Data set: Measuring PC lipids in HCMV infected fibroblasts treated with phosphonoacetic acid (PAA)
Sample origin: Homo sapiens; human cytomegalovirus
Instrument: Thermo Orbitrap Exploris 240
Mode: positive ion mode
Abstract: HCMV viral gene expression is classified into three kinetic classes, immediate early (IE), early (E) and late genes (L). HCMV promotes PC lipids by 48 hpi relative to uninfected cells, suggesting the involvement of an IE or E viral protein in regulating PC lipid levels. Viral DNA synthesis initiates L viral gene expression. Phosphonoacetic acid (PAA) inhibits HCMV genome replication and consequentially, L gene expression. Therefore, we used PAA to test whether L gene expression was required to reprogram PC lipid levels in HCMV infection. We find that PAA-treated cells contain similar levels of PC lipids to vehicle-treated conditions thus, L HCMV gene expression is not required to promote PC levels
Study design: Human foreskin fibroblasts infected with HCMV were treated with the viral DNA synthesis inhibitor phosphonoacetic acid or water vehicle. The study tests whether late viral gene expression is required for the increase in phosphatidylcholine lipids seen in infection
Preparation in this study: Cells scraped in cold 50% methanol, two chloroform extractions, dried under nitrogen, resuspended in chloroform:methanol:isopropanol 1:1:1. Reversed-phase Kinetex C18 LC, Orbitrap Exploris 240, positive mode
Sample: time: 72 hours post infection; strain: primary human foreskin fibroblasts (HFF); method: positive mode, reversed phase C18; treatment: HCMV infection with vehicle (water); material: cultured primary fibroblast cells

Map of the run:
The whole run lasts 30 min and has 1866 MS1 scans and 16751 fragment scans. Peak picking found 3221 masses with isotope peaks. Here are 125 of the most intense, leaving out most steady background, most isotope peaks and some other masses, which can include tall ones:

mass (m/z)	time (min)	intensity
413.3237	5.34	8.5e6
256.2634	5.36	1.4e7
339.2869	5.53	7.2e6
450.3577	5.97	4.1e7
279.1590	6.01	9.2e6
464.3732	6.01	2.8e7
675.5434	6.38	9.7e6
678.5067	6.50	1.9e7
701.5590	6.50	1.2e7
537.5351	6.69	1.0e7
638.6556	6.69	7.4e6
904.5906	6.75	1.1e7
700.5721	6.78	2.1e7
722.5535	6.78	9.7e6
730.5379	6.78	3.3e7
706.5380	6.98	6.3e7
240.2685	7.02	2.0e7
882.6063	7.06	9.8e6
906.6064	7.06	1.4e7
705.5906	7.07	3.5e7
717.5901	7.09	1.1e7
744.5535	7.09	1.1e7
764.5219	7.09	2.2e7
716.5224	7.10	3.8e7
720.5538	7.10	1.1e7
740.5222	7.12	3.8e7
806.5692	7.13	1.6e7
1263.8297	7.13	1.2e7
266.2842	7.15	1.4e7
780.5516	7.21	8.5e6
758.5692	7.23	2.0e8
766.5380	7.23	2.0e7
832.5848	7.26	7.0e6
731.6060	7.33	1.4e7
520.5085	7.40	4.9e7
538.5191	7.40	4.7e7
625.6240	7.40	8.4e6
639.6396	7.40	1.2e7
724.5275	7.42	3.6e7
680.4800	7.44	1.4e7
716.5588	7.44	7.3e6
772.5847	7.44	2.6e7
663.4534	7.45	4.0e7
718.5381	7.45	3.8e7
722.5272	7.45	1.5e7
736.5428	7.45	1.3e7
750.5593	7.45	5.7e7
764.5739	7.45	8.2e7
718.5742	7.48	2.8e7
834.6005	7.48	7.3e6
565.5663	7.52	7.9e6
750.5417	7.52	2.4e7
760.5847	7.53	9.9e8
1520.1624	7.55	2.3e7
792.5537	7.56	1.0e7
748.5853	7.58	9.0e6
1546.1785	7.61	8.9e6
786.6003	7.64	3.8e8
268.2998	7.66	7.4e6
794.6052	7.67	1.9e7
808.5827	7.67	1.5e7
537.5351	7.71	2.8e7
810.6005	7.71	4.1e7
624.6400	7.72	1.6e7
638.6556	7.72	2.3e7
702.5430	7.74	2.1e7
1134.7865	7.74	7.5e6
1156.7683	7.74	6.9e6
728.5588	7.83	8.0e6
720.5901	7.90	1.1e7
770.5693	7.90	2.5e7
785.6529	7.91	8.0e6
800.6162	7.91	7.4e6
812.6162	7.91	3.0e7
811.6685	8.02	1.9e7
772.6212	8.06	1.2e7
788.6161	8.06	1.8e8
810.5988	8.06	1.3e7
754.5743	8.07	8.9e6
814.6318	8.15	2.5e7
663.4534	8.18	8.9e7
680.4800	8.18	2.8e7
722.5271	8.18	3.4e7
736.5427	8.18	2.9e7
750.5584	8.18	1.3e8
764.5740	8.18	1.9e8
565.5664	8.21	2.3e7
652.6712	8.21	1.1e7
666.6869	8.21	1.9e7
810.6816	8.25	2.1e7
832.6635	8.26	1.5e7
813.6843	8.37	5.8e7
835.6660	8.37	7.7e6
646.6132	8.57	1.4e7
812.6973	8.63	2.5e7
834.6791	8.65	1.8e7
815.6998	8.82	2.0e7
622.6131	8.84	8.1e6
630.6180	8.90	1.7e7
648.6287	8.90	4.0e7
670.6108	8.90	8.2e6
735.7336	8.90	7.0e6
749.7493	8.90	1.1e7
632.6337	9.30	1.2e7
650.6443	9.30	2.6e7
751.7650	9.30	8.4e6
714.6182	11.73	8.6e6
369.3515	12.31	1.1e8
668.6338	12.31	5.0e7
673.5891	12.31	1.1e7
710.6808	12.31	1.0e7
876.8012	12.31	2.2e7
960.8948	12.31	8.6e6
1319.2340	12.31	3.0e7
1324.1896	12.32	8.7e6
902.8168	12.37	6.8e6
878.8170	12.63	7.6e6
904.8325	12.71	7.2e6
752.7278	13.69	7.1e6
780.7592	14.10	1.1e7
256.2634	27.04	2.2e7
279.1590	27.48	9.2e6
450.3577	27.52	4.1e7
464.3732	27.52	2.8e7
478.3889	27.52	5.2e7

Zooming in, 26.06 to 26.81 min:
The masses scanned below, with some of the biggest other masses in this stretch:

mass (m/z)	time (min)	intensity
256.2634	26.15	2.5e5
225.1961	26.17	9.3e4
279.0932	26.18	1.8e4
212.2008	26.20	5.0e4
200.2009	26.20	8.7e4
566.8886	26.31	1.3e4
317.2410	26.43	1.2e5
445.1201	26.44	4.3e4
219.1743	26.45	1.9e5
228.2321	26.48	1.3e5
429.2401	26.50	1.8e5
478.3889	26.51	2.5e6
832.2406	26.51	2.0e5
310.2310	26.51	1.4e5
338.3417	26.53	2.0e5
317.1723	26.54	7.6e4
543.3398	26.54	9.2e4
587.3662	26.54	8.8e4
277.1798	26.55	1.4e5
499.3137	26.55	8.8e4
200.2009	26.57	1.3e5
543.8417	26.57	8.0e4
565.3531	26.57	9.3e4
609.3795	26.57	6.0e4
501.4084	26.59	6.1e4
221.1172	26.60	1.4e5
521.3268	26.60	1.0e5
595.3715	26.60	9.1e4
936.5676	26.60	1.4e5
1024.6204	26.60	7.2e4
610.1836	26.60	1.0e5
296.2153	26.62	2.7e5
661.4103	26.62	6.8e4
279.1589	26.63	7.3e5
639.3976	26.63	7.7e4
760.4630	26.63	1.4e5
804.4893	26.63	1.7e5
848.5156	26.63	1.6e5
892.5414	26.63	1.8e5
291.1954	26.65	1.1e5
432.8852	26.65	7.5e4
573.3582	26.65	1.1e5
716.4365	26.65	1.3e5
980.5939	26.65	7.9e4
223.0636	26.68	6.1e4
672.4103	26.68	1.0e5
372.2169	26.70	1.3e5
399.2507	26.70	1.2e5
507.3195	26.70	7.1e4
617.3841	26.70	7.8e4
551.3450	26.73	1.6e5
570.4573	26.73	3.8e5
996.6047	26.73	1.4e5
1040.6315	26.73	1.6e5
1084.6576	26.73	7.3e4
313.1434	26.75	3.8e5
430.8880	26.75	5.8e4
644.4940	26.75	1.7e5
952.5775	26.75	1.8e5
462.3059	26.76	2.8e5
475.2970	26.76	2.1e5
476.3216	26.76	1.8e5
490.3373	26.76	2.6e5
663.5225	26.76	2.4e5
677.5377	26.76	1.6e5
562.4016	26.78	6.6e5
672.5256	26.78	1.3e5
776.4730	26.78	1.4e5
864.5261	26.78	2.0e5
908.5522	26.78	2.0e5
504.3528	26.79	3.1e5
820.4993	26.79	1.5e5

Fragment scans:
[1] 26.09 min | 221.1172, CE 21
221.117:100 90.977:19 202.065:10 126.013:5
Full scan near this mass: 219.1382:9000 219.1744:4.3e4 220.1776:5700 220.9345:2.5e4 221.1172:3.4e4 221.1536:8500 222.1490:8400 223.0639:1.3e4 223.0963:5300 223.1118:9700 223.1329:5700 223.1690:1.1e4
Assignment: Tentative composition C13H17O3+.

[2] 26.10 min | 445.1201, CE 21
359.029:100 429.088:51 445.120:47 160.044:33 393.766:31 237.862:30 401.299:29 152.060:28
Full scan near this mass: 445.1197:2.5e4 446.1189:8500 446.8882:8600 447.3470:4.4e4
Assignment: Likely siloxane background ion. A better scan would help confirm this. (p = 0.93)

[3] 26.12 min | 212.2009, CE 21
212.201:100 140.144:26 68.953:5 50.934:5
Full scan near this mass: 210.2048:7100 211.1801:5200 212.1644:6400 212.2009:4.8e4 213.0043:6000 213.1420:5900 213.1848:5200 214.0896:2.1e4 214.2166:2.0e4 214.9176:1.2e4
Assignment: Ion C13H26NO+, likely [M+H]+ of C13H25NO; structure open. (p = 0.83).
Peak assignments:
212.201 C13H26NO+ (precursor)
140.144 C9H18N+ (loss of C4H8O)

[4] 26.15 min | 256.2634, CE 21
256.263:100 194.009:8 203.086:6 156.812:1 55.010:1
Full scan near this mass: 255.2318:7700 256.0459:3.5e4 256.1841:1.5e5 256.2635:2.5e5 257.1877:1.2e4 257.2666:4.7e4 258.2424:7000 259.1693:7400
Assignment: Tentative composition C16H34NO+.

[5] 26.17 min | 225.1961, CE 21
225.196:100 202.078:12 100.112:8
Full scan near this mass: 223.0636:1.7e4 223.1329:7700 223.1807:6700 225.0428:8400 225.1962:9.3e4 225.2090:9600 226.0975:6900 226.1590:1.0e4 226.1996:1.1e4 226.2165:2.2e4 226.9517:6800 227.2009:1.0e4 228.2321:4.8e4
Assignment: Composition C13H25N2O+; not identified further. A better scan would help confirm this.

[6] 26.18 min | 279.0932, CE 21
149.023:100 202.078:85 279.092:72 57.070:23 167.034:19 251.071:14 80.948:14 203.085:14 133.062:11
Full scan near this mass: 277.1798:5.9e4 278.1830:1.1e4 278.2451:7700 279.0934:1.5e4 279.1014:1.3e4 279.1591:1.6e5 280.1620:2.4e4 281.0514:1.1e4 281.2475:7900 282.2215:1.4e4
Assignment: Tentative composition C18H16OP+. The call may need more than this one scan. The spectrum may be mixed.

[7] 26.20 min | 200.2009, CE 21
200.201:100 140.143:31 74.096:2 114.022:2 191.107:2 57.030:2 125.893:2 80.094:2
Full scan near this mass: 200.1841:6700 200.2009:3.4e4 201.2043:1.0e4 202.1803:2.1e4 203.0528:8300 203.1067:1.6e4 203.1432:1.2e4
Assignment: Composition C12H26NO+; not identified further. (p = 0.96).
Peak assignments:
200.201 C12H26NO+ (precursor)
140.143 C9H18N+ (loss of C3H8O)
74.096 C4H12N+

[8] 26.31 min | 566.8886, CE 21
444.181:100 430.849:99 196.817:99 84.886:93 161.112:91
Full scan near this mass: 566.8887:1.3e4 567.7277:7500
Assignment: Likely salt cluster ion. (p = 0.65)

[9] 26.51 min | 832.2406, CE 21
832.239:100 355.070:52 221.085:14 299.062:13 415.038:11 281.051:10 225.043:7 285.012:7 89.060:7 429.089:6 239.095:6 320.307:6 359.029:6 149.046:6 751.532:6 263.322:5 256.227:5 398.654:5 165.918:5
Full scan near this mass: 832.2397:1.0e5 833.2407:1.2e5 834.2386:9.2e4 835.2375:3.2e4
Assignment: Formula: undetermined. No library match.

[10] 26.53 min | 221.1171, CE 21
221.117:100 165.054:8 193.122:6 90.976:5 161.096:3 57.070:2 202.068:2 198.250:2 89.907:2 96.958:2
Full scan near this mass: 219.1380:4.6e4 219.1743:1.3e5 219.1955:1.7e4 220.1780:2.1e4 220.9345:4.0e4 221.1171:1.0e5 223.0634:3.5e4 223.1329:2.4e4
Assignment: Composition C13H17O3+; not identified further. (p = 0.95).
Possible structures for C13H16O3 [M+H]+ (probability):
CC(C)CC12C=CC(C1)C1C(=O)OC(=O)C12, p=14%
none of these, p=86%
Peak assignments:
221.117 C13H17O3+ (precursor)
193.122 C12H17O2+ (loss of CO)
165.054 C9H9O3+ (loss of C4H8)
161.096 C11H13O+ (loss of C2H4O2)
57.070 C4H9+

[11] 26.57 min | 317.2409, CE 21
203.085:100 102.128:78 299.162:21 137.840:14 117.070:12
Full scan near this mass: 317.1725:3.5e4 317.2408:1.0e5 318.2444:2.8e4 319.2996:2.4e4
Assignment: Formula: undetermined. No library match.

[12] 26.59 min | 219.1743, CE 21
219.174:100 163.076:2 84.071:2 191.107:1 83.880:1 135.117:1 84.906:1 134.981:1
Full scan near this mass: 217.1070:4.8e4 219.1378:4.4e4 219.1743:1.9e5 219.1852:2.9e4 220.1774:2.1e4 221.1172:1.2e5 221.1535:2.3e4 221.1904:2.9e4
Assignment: Tentative composition C15H23O+. A better scan would help confirm this.

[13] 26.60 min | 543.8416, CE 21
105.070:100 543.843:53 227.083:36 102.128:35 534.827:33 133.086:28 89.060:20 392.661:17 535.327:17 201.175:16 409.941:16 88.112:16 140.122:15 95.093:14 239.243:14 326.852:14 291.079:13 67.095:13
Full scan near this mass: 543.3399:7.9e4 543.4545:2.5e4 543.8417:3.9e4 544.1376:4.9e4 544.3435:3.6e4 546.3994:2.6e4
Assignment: Formula: undetermined. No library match. The spectrum may be mixed.

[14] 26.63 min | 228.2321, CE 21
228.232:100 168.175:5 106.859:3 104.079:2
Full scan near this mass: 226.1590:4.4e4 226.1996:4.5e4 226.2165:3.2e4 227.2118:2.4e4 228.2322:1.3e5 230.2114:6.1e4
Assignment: Tentative composition C14H30NO+.

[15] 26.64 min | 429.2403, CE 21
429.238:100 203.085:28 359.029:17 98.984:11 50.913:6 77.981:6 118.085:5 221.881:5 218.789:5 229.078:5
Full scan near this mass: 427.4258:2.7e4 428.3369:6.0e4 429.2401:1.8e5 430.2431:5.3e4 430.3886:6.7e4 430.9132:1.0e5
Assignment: Likely siloxane background ion. A better scan would help confirm this. (p = 0.93)

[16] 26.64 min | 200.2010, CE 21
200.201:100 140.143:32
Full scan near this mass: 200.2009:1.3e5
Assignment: Ion C12H26NO+, likely [M+H]+ of C12H25NO; structure open. (p = 0.83).
Peak assignments:
200.201 C12H26NO+ (precursor)
140.143 C9H18N+ (loss of C3H8O)

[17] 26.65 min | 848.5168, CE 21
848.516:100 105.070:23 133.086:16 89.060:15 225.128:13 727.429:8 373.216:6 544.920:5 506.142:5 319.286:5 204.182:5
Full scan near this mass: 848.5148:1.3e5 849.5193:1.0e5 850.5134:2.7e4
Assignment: Tentative composition C46H74NO13+. A better scan would help confirm this. (p = 0.82).
Peak assignments:
848.516 C46H74NO13+ (precursor)
727.429 C41H61NO10+•
506.142 C24H26O12+•
373.216 C26H29O2+
225.128 C16H17O+
105.070 C8H9+

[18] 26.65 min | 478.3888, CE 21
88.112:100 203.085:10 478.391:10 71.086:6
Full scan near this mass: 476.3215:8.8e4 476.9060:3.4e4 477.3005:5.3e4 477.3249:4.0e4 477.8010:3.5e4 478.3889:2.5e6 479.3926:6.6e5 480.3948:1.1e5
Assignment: Tentative composition C29H52NO4+. (p = 0.73).
Peak assignments:
478.391 C29H52NO4+ (precursor)
88.112 C5H14N+
71.086 C5H11+

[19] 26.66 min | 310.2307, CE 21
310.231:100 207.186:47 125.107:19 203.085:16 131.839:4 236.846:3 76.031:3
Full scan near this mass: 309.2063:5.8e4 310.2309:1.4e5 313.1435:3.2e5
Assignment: Tentatively N,N'-dicyclohexylthiomorpholine-4-carboximidamide, C1CCC(N=C(NC2CCCCC2)N2CCSCC2)CC1 (C17H31N3S, [M+H]+). A better scan would help confirm this. (p = 0.52).
Possible structures for C17H31N3S [M+H]+ (probability):
N,N'-dicyclohexylthiomorpholine-4-carboximidamide, C1CCC(N=C(NC2CCCCC2)N2CCSCC2)CC1, p=52%
none of these, p=48%
Peak assignments:
310.231 C17H32N3S+ (precursor)
207.186 C13H23N2+
125.107 C7H13N2+

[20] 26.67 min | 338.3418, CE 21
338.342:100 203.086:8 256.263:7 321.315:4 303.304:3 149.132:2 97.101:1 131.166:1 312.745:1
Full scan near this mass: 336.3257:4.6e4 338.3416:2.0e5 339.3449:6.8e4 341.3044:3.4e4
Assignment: Composition C22H44NO+; not identified further. (p = 0.99).
Peak assignments:
338.342 C22H44NO+ (precursor)
321.315 C22H41O+ (loss of NH3)
303.304 C22H39+ (loss of H2O + NH3)
256.263 C16H34NO+ (loss of C6H10)
149.132 C11H17+
97.101 C7H13+

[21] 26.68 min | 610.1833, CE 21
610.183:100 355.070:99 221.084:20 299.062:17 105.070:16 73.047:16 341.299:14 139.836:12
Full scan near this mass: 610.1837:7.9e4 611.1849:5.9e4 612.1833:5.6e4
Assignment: Likely siloxane background ion. A better scan would help confirm this. (p = 0.93)

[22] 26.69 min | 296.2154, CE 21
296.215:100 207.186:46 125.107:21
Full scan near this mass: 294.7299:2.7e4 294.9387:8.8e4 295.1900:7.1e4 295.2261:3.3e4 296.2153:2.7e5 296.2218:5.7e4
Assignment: Candidate ion formulas, none certain: C16H30N3S+ 0.69. Under C16H30N3S+: peaks explained: 207.186 C13H23N2+, 125.107 C7H13N2+. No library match.

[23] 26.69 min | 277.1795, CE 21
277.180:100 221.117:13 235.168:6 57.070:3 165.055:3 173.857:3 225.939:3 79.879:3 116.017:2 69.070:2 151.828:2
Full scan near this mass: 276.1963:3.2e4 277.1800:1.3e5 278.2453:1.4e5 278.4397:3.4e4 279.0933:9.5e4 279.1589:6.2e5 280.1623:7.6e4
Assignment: Tentative composition C17H25O3+. (p = 0.74).
Possible structures for C17H24O3 [M+H]+ (probability):
(2,6-ditert-butyl-4-formylphenyl) acetate, CC(=O)Oc1c(C(C)(C)C)cc(C=O)cc1C(C)(C)C, p=20%
5,6-dibutoxy-2,3-dihydroinden-1-one, CCCCOc1cc2c(cc1OCCCC)C(=O)CC2, p=4%
none of these, p=76%
Peak assignments:
277.180 C17H25O3+ (precursor)
235.168 C15H23O2+ (loss of C2H2O)
221.117 C13H17O3+ (loss of C4H8)
165.055 C9H9O3+
69.070 C5H9+
57.070 C4H9+

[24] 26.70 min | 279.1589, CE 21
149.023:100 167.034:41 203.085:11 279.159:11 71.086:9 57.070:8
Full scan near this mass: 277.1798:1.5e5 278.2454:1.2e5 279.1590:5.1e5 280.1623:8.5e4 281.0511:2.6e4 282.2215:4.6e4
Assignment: Tentatively MEHP, CCCCC(CC)COC(=O)c1ccccc1C(=O)O (C16H22O4, [M+H]+). (p = 0.66). Likely class: Benzene and substituted derivatives.
Possible structures for C16H22O4 [M+H]+ (probability):
MEHP, CCCCC(CC)COC(=O)c1ccccc1C(=O)O, p=66%
Octyl hydrogen phthalate, CCCCCCCCOC(=O)c1ccccc1C(=O)O, p=4%
none of these, p=30%
Peak assignments:
279.159 C16H23O4+ (precursor)
167.034 C8H7O4+
149.023 C8H5O3+
71.086 C5H11+
57.070 C4H9+

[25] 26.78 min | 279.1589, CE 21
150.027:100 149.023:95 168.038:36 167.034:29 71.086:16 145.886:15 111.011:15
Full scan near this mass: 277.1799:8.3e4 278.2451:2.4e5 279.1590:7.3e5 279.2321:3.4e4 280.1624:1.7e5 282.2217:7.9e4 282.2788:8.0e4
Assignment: Ion C16H23O4+, likely [M+H]+ of C16H22O4; structure open. Much of the strong signal is not assigned to this ion.

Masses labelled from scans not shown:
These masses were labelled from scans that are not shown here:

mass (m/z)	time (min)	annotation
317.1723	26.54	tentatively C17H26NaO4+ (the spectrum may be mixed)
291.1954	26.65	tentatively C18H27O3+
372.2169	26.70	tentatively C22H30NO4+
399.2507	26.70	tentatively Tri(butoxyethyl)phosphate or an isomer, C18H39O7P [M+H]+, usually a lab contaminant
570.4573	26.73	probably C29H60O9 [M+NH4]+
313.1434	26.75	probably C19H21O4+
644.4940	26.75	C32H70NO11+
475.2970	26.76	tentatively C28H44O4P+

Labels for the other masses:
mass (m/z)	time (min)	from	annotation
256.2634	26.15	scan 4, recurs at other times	tentatively C16H34NO+ (perhaps background, or a peak's tail)
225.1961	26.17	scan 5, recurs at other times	probably C13H25N2O+ (perhaps background, or a peak's tail)
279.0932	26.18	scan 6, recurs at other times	tentatively C18H16OP+ (the spectrum may be mixed) (perhaps background, or a peak's tail)
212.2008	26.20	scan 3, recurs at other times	probably C13H25NO [M+H]+ (perhaps background, or a peak's tail)
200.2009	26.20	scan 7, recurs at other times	C12H26NO+ (perhaps background, or a peak's tail)
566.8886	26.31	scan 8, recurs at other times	probably a salt cluster ion (perhaps background, or a peak's tail)
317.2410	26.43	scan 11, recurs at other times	not assigned (perhaps background, or a peak's tail)
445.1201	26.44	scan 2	probably a siloxane background ion
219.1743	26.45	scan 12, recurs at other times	tentatively C15H23O+ (perhaps background, or a peak's tail)
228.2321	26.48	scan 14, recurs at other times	tentatively C14H30NO+ (perhaps background, or a peak's tail)
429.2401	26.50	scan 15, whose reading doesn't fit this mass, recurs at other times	not assigned (perhaps background, or a peak's tail)
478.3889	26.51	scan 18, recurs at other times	tentatively C29H52NO4+ (perhaps background, or a peak's tail)
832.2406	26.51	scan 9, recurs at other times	not assigned (perhaps background, or a peak's tail)
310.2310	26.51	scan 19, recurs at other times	tentatively N,N'-dicyclohexylthiomorpholine-4-carboximidamide, C17H31N3S [M+H]+ (perhaps background, or a peak's tail)
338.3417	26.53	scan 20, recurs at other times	C22H44NO+ (perhaps background, or a peak's tail)
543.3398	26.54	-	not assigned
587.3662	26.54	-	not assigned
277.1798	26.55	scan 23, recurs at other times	tentatively C17H25O3+ (perhaps background, or a peak's tail)
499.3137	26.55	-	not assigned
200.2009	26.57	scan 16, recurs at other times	probably C12H25NO [M+H]+ (perhaps background, or a peak's tail)
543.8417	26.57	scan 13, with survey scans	probably an isotope peak of 543.3398
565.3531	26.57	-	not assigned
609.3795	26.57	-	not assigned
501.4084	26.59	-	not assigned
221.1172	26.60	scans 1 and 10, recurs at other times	tentatively C13H17O3+ (perhaps background, or a peak's tail)
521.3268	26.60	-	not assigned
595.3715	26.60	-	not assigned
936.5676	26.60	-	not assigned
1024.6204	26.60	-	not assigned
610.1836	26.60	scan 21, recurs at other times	probably a siloxane background ion (perhaps background, or a peak's tail)
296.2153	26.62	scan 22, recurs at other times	not assigned (perhaps background, or a peak's tail)
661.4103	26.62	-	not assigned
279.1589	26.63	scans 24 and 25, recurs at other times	tentatively MEHP, C16H22O4 [M+H]+, usually a lab contaminant (perhaps background, or a peak's tail)
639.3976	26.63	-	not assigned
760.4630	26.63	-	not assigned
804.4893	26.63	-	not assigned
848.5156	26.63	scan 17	tentatively C46H74NO13+
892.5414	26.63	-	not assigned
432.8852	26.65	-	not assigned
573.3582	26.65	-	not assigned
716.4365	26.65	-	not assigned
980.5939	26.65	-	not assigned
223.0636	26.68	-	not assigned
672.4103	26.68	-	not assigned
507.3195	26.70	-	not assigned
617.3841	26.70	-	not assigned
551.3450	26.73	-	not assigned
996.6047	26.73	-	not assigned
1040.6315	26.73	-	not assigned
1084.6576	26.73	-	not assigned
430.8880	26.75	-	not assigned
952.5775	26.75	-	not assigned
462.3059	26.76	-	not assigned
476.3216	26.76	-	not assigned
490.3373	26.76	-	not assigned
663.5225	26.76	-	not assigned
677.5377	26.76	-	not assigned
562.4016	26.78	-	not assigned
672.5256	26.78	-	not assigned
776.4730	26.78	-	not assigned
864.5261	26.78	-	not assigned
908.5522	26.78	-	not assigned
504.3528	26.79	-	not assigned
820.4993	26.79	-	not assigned